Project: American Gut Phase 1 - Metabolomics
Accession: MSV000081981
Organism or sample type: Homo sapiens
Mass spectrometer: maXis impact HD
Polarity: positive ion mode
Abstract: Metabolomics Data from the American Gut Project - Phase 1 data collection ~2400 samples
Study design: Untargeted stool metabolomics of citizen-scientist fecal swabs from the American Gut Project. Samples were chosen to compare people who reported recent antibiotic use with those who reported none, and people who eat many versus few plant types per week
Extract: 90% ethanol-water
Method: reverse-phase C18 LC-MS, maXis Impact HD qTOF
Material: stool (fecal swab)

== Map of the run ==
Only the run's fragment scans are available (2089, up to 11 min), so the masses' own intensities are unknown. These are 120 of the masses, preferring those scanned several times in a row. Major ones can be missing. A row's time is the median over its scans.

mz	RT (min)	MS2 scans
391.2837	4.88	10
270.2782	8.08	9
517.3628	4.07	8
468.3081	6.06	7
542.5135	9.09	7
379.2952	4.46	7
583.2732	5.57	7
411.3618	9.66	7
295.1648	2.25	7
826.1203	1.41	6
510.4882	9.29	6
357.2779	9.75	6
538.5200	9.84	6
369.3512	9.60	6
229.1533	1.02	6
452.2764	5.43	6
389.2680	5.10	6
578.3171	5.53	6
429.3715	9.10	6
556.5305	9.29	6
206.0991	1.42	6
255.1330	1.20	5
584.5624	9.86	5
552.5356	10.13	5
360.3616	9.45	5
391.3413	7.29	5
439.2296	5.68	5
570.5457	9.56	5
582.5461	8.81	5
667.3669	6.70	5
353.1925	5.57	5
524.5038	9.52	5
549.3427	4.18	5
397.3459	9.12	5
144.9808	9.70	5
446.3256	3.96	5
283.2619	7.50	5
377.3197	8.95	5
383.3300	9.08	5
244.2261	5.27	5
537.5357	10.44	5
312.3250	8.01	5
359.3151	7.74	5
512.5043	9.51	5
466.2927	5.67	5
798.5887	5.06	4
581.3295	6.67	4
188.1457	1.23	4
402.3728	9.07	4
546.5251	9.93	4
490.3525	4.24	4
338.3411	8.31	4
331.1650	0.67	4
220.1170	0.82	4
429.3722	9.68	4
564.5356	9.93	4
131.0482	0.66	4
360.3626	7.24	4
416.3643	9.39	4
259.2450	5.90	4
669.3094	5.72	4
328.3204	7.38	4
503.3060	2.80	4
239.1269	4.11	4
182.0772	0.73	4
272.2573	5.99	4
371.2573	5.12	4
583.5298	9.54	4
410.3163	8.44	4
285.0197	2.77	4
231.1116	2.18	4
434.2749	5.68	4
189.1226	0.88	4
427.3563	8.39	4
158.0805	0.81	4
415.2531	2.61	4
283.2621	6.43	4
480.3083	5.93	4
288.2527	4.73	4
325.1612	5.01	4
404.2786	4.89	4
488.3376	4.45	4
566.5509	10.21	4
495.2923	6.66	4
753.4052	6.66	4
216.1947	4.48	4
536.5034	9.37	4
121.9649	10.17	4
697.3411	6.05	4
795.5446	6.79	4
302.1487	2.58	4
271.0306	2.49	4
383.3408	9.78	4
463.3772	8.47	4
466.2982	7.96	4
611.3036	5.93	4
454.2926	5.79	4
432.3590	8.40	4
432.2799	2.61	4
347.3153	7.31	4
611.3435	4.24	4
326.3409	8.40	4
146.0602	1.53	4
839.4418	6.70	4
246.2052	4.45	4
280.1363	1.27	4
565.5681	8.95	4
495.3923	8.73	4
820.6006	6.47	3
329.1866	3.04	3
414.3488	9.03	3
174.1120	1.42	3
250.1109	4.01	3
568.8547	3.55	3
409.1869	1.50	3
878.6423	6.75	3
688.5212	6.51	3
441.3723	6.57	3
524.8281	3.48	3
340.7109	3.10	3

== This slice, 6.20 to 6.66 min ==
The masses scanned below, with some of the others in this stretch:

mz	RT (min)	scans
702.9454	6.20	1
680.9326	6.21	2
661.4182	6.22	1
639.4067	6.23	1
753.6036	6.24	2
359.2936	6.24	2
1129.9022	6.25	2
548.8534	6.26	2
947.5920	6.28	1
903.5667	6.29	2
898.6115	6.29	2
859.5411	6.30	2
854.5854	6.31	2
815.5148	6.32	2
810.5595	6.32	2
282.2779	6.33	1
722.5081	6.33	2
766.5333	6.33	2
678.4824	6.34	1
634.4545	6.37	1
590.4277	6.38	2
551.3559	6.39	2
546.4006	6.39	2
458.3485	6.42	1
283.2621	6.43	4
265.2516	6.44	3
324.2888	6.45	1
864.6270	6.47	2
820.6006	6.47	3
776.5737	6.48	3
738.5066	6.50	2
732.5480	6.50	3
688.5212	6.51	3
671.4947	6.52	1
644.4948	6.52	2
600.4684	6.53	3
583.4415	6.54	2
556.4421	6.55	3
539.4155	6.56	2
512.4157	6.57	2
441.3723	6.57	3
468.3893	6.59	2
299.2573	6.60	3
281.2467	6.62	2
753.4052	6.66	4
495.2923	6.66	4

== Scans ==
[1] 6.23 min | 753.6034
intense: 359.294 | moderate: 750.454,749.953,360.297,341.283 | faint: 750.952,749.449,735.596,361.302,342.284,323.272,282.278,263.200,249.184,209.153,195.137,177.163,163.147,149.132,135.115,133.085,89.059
The ion is C48H81O6+.
Assigned peaks: 135.115 C10H15+ | 149.132 C11H17+ | 163.147 C12H19+ | 195.137 C12H19O2+ | 341.283 C24H37O+ | 359.294 C24H39O2+

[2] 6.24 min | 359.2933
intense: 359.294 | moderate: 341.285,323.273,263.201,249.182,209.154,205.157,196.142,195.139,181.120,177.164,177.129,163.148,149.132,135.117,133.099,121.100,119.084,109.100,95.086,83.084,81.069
The ion is C24H39O2+.
Assigned peaks: 81.069 C6H9+ | 83.084 C6H11+ | 95.086 C7H11+ | 109.100 C8H13+ | 119.084 C9H11+ | 121.100 C9H13+ | 133.099 C10H13+ | 135.117 C10H15+ | 149.132 C11H17+ | 163.148 C12H19+ | 177.164 C13H21+ | 181.120 C11H17O2+ | 205.157 C14H21O+ | 209.154 C13H21O2+ | 249.182 C16H25O2+ | 263.201 C17H27O2+ (C7H12 lost) | 323.273 C24H35+ (2 H2O lost) | 341.285 C24H37O+ (H2O lost) | 359.294 C24H39O2+ precursor

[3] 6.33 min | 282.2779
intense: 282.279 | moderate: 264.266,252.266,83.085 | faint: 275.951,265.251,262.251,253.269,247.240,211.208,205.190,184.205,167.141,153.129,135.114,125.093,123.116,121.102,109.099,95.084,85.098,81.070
The ion is C18H36NO+.
Assigned peaks: 81.070 C6H9+ | 83.085 C6H11+ | 95.084 C7H11+ | 123.116 C9H15+ | 167.141 C11H19O+ | 184.205 C12H26N+ (C6H10O lost) | 247.240 C18H31+ (H2O + NH3 lost) | 252.266 C17H34N+ (CH2O lost) | 264.266 C18H34N+ (H2O lost) | 265.251 C18H33O+ (NH3 lost) | 282.279 C18H36NO+ precursor

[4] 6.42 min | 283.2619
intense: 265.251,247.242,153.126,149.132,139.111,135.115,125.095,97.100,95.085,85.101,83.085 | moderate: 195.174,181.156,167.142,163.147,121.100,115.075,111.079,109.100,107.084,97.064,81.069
The ion is C18H35O2+.
Assigned peaks: 81.069 C6H9+ | 83.085 C6H11+ | 85.101 C6H13+ | 95.085 C7H11+ | 97.064 C6H9O+ | 97.100 C7H13+ | 107.084 C8H11+ | 109.100 C8H13+ | 111.079 C7H11O+ | 115.075 C6H11O2+ | 121.100 C9H13+ | 125.095 C8H13O+ | 135.115 C10H15+ | 139.111 C9H15O+ | 149.132 C11H17+ | 153.126 C10H17O+ | 167.142 C11H19O+ | 181.156 C12H21O+ | 195.174 C13H23O+ (C5H12O lost) | 247.242 C18H31+ (2 H2O lost) | 265.251 C18H33O+ (H2O lost)

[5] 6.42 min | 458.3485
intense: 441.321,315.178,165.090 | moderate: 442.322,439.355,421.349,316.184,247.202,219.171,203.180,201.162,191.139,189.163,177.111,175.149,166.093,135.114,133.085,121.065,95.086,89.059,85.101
C25H48NO6+; most likely C25H44O6 as [M+NH4]+. No structure assigned.
Assigned peaks: 85.101 C6H13+ | 95.086 C7H11+ | 121.065 C8H9O+ | 165.090 C10H13O2+ | 189.163 C14H21+ | 201.162 C15H21+ | 203.180 C15H23+ | 315.178 C16H27O6+ | 441.321 C25H45O6+ (NH3 lost)
Possible structures for C25H44O6 [M+NH4]+ (probability): CCCCCCC(C)(C)c1ccc(OCCOCCOCCOCCOCCO)cc1 0.50 | CCCCCCCCCc1ccc(OCCOCCOCCOCCOCCO)cc1 0.06 | CCC(C)CCC(CC)c1ccc(OCCOCCOCCOCCOCCO)cc1 0.04 | CCCCCC(C)(CC)c1ccc(OCCOCCOCCOCCOCCO)cc1 0.04 | none of these 0.36

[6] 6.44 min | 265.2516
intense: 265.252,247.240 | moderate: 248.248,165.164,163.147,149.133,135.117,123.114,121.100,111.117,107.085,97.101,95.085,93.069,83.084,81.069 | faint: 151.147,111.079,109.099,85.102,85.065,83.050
The ion is C18H33O+.
Assigned peaks: 81.069 C6H9+ | 83.084 C6H11+ | 85.065 C5H9O+ | 85.102 C6H13+ | 93.069 C7H9+ | 95.085 C7H11+ | 97.101 C7H13+ | 107.085 C8H11+ | 109.099 C8H13+ | 111.079 C7H11O+ | 111.117 C8H15+ | 121.100 C9H13+ | 135.117 C10H15+ | 149.133 C11H17+ | 151.147 C11H19+ | 163.147 C12H19+ | 247.240 C18H31+ (H2O lost) | 265.252 C18H33O+ precursor

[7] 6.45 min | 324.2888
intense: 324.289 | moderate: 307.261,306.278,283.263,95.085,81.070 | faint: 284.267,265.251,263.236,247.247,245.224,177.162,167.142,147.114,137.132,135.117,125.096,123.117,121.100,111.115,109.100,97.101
The ion is C20H38NO2+.
Assigned peaks: 81.070 C6H9+ | 95.085 C7H11+ | 97.101 C7H13+ | 109.100 C8H13+ | 111.115 C8H15+ | 121.100 C9H13+ | 123.117 C9H15+ | 125.096 C8H13O+ | 135.117 C10H15+ | 137.132 C10H17+ | 167.142 C11H19O+ | 177.162 C13H21+ | 245.224 C18H29+ | 263.236 C18H31O+ (C2H7NO lost) | 265.251 C18H33O+ (C2H5NO lost) | 283.263 C18H35O2+ (C2H3N lost) | 306.278 C20H36NO+ (H2O lost) | 307.261 C20H35O2+ (NH3 lost) | 324.289 C20H38NO2+ precursor

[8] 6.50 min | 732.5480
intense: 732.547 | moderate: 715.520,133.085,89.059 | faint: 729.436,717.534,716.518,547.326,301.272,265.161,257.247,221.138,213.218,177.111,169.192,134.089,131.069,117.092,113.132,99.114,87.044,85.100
C36H78NO13+; most likely C36H74O13 as [M+NH4]+. No structure assigned. Class: Organooxygen compounds.
Assigned peaks: 85.100 C6H13+ | 87.044 C4H7O2+ | 89.059 C4H9O2+ | 113.132 C8H17+ | 131.069 C6H11O3+ | 133.085 C6H13O3+ | 177.111 C8H17O4+ | 221.138 C10H21O5+ | 257.247 C16H33O2+ | 265.161 C12H25O6+ | 301.272 C18H37O3+ | 547.326 C24H51O13+ | 715.520 C36H75O13+ (NH3 lost) | 732.547 C36H78NO13+ precursor
Possible structures for C36H74O13 [M+NH4]+ (probability): CCCCCCCCCCCCOCCOCCOCCOCCOCCOCCOCCOCCOCCOCCOCCOCCO 0.42 | none of these 0.58

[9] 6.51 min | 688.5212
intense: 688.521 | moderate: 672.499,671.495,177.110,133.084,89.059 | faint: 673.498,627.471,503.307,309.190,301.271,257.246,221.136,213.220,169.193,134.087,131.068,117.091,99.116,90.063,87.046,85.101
C34H74NO12+; most likely C34H70O12 as [M+NH4]+. No structure assigned. Class: Organooxygen compounds.
Assigned peaks: 85.101 C6H13+ | 89.059 C4H9O2+ | 99.116 C7H15+ | 117.091 C6H13O2+ | 131.068 C6H11O3+ | 133.084 C6H13O3+ | 169.193 C12H25+ | 177.110 C8H17O4+ | 213.220 C14H29O+ | 221.136 C10H21O5+ | 257.246 C16H33O2+ | 301.271 C18H37O3+ | 309.190 C14H29O7+ | 503.307 C22H47O12+ | 671.495 C34H71O12+ (NH3 lost) | 688.521 C34H74NO12+ precursor
Possible structures for C34H70O12 [M+NH4]+ (probability): CCCCCCCCCCCCOCCOCCOCCOCCOCCOCCOCCOCCOCCOCCOCCO 0.48 | none of these 0.52

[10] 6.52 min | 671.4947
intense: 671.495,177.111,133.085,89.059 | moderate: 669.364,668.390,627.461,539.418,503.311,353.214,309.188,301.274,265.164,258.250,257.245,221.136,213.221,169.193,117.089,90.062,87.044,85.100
Comes out with scan 9, and the two masses fit one molecule, C34H70O12, as [M+NH4]+ there and [M+H]+ here. So this ion is probably C34H71O12+.
Assigned peaks: 85.100 C6H13+ | 87.044 C4H7O2+ | 89.059 C4H9O2+ | 117.089 C6H13O2+ | 133.085 C6H13O3+ | 169.193 C12H25+ | 177.111 C8H17O4+ | 213.221 C14H29O+ | 221.136 C10H21O5+ | 257.245 C16H33O2+ | 265.164 C12H25O6+ | 301.274 C18H37O3+ | 309.188 C14H29O7+ | 353.214 C16H33O8+ | 627.461 C32H67O11+ (C2H4O lost) | 671.495 C34H71O12+ precursor
Possible structures for C34H70O12 [M+H]+ (probability): CCCCCCCCCCCCOCCOCCOCCOCCOCCOCCOCCOCCOCCOCCOCCO 0.45 | none of these 0.55

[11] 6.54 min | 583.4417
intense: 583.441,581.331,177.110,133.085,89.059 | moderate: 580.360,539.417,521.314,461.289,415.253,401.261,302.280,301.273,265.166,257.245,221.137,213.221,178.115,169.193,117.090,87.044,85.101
[M+H]+ of C30H62O10: Polidocanol, CCCCCCCCCCCCOCCOCCOCCOCCOCCOCCOCCOCCOCCO, or an isomer much like it.
Assigned peaks: 85.101 C6H13+ | 87.044 C4H7O2+ | 89.059 C4H9O2+ | 117.090 C6H13O2+ | 133.085 C6H13O3+ | 169.193 C12H25+ | 177.110 C8H17O4+ | 213.221 C14H29O+ | 221.137 C10H21O5+ | 257.245 C16H33O2+ | 301.273 C18H37O3+ | 415.253 C18H39O10+ | 583.441 C30H63O10+ precursor
Possible structures for C30H62O10 [M+H]+ (probability): Polidocanol, CCCCCCCCCCCCOCCOCCOCCOCCOCCOCCOCCOCCOCCO 0.48 | none of these 0.52

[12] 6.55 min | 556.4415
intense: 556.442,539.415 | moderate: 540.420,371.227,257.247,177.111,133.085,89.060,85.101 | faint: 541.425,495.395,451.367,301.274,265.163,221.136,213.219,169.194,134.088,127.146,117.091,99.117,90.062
[M+NH4]+ of C28H58O9; a weak lead is Octaethylene glycol monododecyl ether, CCCCCCCCCCCCOCCOCCOCCOCCOCCOCCOCCOCCO or something close to it. Class: Organooxygen compounds.
Assigned peaks: 85.101 C6H13+ | 89.060 C4H9O2+ | 117.091 C6H13O2+ | 133.085 C6H13O3+ | 169.194 C12H25+ | 177.111 C8H17O4+ | 213.219 C14H29O+ | 221.136 C10H21O5+ | 257.247 C16H33O2+ | 301.274 C18H37O3+ | 371.227 C16H35O9+ | 539.415 C28H59O9+ (NH3 lost) | 556.442 C28H62NO9+ precursor

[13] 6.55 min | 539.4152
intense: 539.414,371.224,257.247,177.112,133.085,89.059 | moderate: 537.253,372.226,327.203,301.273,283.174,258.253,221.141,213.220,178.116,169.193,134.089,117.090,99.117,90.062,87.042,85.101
Appears at about the same time as scan 12, and together they fit one molecule, C28H58O9, as [M+NH4]+ there and [M+H]+ here. So this ion is probably C28H59O9+.
Assigned peaks: 85.101 C6H13+ | 87.042 C4H7O2+ | 89.059 C4H9O2+ | 99.117 C7H15+ | 117.090 C6H13O2+ | 133.085 C6H13O3+ | 169.193 C12H25+ | 177.112 C8H17O4+ | 213.220 C14H29O+ | 257.247 C16H33O2+ | 283.174 C12H27O7+ | 301.273 C18H37O3+ | 371.224 C16H35O9+ | 539.414 C28H59O9+ precursor
Possible structures for C28H58O9 [M+H]+ (probability): Octaethylene glycol monododecyl ether, CCCCCCCCCCCCOCCOCCOCCOCCOCCOCCOCCOCCO 0.50 | none of these 0.50

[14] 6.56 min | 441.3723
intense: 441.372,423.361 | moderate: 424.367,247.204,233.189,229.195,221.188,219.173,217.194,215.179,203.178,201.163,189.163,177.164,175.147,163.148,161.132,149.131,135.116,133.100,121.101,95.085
C30H48O2, [M+H]+: Soyaspongenol C or an isomer (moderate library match). CC1(C)C=CC2(C)CCC3(C)C(=CCC4C5(C)CCC(O)C(C)(CO)C5CCC43C)C2C1.
Assigned peaks: 95.085 C7H11+ | 121.101 C9H13+ | 133.100 C10H13+ | 135.116 C10H15+ | 149.131 C11H17+ | 161.132 C12H17+ | 163.148 C12H19+ | 175.147 C13H19+ | 177.164 C13H21+ | 189.163 C14H21+ | 201.163 C15H21+ | 203.178 C15H23+ | 215.179 C16H23+ | 217.194 C16H25+ | 219.173 C15H23O+ | 221.188 C15H25O+ | 229.195 C17H25+ | 233.189 C16H25O+ | 247.204 C17H27O+ | 423.361 C30H47O+ (H2O lost) | 441.372 C30H49O2+ precursor

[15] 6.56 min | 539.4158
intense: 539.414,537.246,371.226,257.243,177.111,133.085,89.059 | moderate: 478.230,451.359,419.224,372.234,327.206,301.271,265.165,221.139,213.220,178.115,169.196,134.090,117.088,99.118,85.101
Elutes with scan 12, and together they fit one molecule, C28H58O9, as [M+NH4]+ there and [M+H]+ here. So this ion is probably C28H59O9+.
Assigned peaks: 85.101 C6H13+ | 89.059 C4H9O2+ | 133.085 C6H13O3+ | 177.111 C8H17O4+ | 213.220 C14H29O+ | 221.139 C10H21O5+ | 265.165 C12H25O6+ | 301.271 C18H37O3+ | 371.226 C16H35O9+ | 451.359 C24H51O7+ (C4H8O2 lost) | 539.414 C28H59O9+ precursor
Possible structures for C28H58O9 [M+H]+ (probability): Octaethylene glycol monododecyl ether, CCCCCCCCCCCCOCCOCCOCCOCCOCCOCCOCCOCCO 0.50 | none of these 0.50

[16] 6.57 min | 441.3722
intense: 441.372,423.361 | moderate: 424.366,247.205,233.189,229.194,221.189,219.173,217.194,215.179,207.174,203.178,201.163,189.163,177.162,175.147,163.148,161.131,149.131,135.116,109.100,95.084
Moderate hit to Soyaspongenol C, CC1(C)C=CC2(C)CCC3(C)C(=CCC4C5(C)CCC(O)C(C)(CO)C5CCC43C)C2C1; C30H48O2 as [M+H]+. The formula is firmer than the structure.
Assigned peaks: 95.084 C7H11+ | 109.100 C8H13+ | 135.116 C10H15+ | 149.131 C11H17+ | 161.131 C12H17+ | 163.148 C12H19+ | 175.147 C13H19+ | 177.162 C13H21+ | 189.163 C14H21+ | 201.163 C15H21+ | 203.178 C15H23+ | 215.179 C16H23+ | 217.194 C16H25+ | 219.173 C15H23O+ | 221.189 C15H25O+ | 229.194 C17H25+ | 233.189 C16H25O+ | 247.205 C17H27O+ | 423.361 C30H47O+ (H2O lost) | 441.372 C30H49O2+ precursor

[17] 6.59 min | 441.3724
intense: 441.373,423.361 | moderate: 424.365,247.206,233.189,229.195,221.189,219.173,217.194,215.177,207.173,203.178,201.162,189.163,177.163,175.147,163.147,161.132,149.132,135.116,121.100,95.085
The ion is C30H49O2+. Class: Prenol lipids.
Assigned peaks: 95.085 C7H11+ | 121.100 C9H13+ | 135.116 C10H15+ | 149.132 C11H17+ | 161.132 C12H17+ | 163.147 C12H19+ | 175.147 C13H19+ | 177.163 C13H21+ | 189.163 C14H21+ | 201.162 C15H21+ | 203.178 C15H23+ | 207.173 C14H23O+ | 215.177 C16H23+ | 217.194 C16H25+ | 219.173 C15H23O+ | 221.189 C15H25O+ | 229.195 C17H25+ | 233.189 C16H25O+ | 247.206 C17H27O+ | 423.361 C30H47O+ (H2O lost) | 441.373 C30H49O2+ precursor

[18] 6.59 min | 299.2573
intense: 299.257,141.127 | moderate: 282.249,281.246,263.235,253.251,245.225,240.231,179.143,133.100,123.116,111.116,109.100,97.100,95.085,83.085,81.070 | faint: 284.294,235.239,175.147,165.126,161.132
The ion is C18H35O3+.
Assigned peaks: 81.070 C6H9+ | 83.085 C6H11+ | 95.085 C7H11+ | 97.100 C7H13+ | 109.100 C8H13+ | 111.116 C8H15+ | 123.116 C9H15+ | 133.100 C10H13+ | 141.127 C9H17O+ | 161.132 C12H17+ | 235.239 C17H31+ (CH2O2 + H2O lost) | 245.225 C18H29+ (3 H2O lost) | 253.251 C17H33O+ (CH2O2 lost) | 263.235 C18H31O+ (2 H2O lost) | 281.246 C18H33O2+ (H2O lost) | 299.257 C18H35O3+ precursor

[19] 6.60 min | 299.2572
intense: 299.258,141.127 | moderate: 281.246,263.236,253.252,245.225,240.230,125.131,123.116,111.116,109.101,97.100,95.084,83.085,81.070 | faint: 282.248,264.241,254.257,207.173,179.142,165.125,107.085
The ion is C18H35O3+.
Assigned peaks: 81.070 C6H9+ | 83.085 C6H11+ | 95.084 C7H11+ | 97.100 C7H13+ | 107.085 C8H11+ | 109.101 C8H13+ | 111.116 C8H15+ | 123.116 C9H15+ | 125.131 C9H17+ | 141.127 C9H17O+ | 245.225 C18H29+ (3 H2O lost) | 253.252 C17H33O+ (CH2O2 lost) | 263.236 C18H31O+ (2 H2O lost) | 281.246 C18H33O2+ (H2O lost) | 299.258 C18H35O3+ precursor

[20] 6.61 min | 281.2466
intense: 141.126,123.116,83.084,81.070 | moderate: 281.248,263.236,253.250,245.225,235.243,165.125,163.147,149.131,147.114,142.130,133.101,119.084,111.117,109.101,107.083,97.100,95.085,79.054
The ion is C18H33O2+.
Assigned peaks: 79.054 C6H7+ | 81.070 C6H9+ | 83.084 C6H11+ | 95.085 C7H11+ | 97.100 C7H13+ | 109.101 C8H13+ | 111.117 C8H15+ | 119.084 C9H11+ | 123.116 C9H15+ | 133.101 C10H13+ | 141.126 C9H17O+ | 149.131 C11H17+ | 163.147 C12H19+ | 235.243 C17H31+ (CH2O2 lost) | 245.225 C18H29+ (2 H2O lost) | 253.250 C17H33O+ (CO lost) | 263.236 C18H31O+ (H2O lost) | 281.248 C18H33O2+ precursor

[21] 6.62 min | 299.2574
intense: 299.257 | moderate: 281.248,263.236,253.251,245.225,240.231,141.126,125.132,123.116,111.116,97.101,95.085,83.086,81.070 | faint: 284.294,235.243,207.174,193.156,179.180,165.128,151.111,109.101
The ion is C18H35O3+.
Assigned peaks: 81.070 C6H9+ | 83.086 C6H11+ | 95.085 C7H11+ | 97.101 C7H13+ | 109.101 C8H13+ | 111.116 C8H15+ | 123.116 C9H15+ | 125.132 C9H17+ | 141.126 C9H17O+ | 151.111 C10H15O+ | 245.225 C18H29+ (3 H2O lost) | 253.251 C17H33O+ (CH2O2 lost) | 263.236 C18H31O+ (2 H2O lost) | 281.248 C18H33O2+ (H2O lost) | 299.257 C18H35O3+ precursor

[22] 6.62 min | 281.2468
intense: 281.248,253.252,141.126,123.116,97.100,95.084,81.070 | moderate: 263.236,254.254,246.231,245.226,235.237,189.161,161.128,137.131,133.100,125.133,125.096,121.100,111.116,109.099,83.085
The ion is C18H33O2+.
Assigned peaks: 81.070 C6H9+ | 83.085 C6H11+ | 95.084 C7H11+ | 97.100 C7H13+ | 111.116 C8H15+ | 121.100 C9H13+ | 123.116 C9H15+ | 125.096 C8H13O+ | 133.100 C10H13+ | 137.131 C10H17+ | 141.126 C9H17O+ | 245.226 C18H29+ (2 H2O lost) | 253.252 C17H33O+ (CO lost) | 263.236 C18H31O+ (H2O lost) | 281.248 C18H33O2+ precursor

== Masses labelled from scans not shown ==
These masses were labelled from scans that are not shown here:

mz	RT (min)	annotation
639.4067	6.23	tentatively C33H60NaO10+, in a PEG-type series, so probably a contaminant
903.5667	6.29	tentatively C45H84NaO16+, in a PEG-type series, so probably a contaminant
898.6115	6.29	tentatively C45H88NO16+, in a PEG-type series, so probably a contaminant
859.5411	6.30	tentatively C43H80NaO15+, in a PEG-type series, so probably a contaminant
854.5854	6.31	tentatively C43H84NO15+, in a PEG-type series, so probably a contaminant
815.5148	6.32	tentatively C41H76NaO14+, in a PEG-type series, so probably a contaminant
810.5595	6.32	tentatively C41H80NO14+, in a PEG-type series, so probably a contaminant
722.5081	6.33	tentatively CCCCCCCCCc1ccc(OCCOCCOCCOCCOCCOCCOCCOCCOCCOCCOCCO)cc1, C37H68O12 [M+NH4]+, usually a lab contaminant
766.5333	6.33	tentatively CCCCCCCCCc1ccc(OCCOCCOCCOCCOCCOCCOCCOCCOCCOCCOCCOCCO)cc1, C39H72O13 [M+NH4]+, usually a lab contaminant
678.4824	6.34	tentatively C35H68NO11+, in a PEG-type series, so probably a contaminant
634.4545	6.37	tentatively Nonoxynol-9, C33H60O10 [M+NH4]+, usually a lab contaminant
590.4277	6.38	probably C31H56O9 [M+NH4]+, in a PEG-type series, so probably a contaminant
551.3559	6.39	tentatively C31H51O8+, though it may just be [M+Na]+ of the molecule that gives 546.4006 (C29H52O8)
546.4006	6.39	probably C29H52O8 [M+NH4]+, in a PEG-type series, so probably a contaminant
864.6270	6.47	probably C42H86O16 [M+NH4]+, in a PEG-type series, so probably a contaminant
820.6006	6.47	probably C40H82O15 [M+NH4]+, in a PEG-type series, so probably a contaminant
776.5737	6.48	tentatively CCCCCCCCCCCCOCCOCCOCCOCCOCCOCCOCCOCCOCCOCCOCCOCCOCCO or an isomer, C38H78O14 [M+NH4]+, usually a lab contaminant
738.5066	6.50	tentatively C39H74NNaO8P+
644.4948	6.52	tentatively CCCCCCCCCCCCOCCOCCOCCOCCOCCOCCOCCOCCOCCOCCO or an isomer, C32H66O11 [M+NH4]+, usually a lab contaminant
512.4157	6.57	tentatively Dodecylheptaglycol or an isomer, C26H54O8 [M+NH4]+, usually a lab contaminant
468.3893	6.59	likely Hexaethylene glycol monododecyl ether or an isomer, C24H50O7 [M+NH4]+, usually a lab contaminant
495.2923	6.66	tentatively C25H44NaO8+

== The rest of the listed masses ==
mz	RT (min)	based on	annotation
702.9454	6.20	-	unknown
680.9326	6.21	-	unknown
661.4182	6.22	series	likely an ethoxylated polymer, in a series 44.026 Da apart in neutral mass
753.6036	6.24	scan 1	C48H81O6+
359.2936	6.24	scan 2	C24H39O2+
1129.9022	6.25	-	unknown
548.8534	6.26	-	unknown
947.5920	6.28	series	likely an ethoxylated polymer, in a series 44.026 Da apart in neutral mass
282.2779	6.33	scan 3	C18H36NO+
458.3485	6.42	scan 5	probably C25H44O6 [M+NH4]+
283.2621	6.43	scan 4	C18H35O2+
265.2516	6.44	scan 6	C18H33O+
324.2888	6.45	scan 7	C20H38NO2+
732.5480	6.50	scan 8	probably C36H74O13 [M+NH4]+, in a PEG-type series, so probably a contaminant
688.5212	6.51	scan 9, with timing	probably [M+NH4]+ of the molecule that gives 671.4947 (C34H70O12)
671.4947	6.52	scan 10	probably C34H70O12 [M+H]+
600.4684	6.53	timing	probably [M+NH4]+ of the molecule that gives 583.4415 (Polidocanol or an isomer), usually a lab contaminant
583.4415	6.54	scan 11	Polidocanol or an isomer, C30H62O10 [M+H]+, usually a lab contaminant
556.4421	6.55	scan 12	tentatively Octaethylene glycol monododecyl ether or an isomer, C28H58O9 [M+NH4]+, usually a lab contaminant
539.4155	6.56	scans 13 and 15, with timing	probably [M+H]+ of the molecule that gives 556.4421 (tentatively Octaethylene glycol monododecyl ether or an isomer), usually a lab contaminant
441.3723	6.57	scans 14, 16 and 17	tentatively Soyaspongenol C or an isomer, C30H48O2 [M+H]+
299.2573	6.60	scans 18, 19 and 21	C18H35O3+
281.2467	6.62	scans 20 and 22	C18H33O2+
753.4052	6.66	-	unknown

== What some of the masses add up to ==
- At 6.52 min, 2 masses probably come from one molecule, C34H70O12: 671.4947 [M+H]+ and 688.5212 [M+NH4]+.
- At 6.54 min, 2 masses probably come from one molecule, Polidocanol or an isomer (C30H62O10), usually a lab contaminant: 583.4415 [M+H]+ and 600.4684 [M+NH4]+.
- At 6.55 min, 2 masses probably come from one molecule, tentatively Octaethylene glycol monododecyl ether or an isomer (C28H58O9), usually a lab contaminant: 556.4421 [M+NH4]+ and 539.4155 [M+H]+.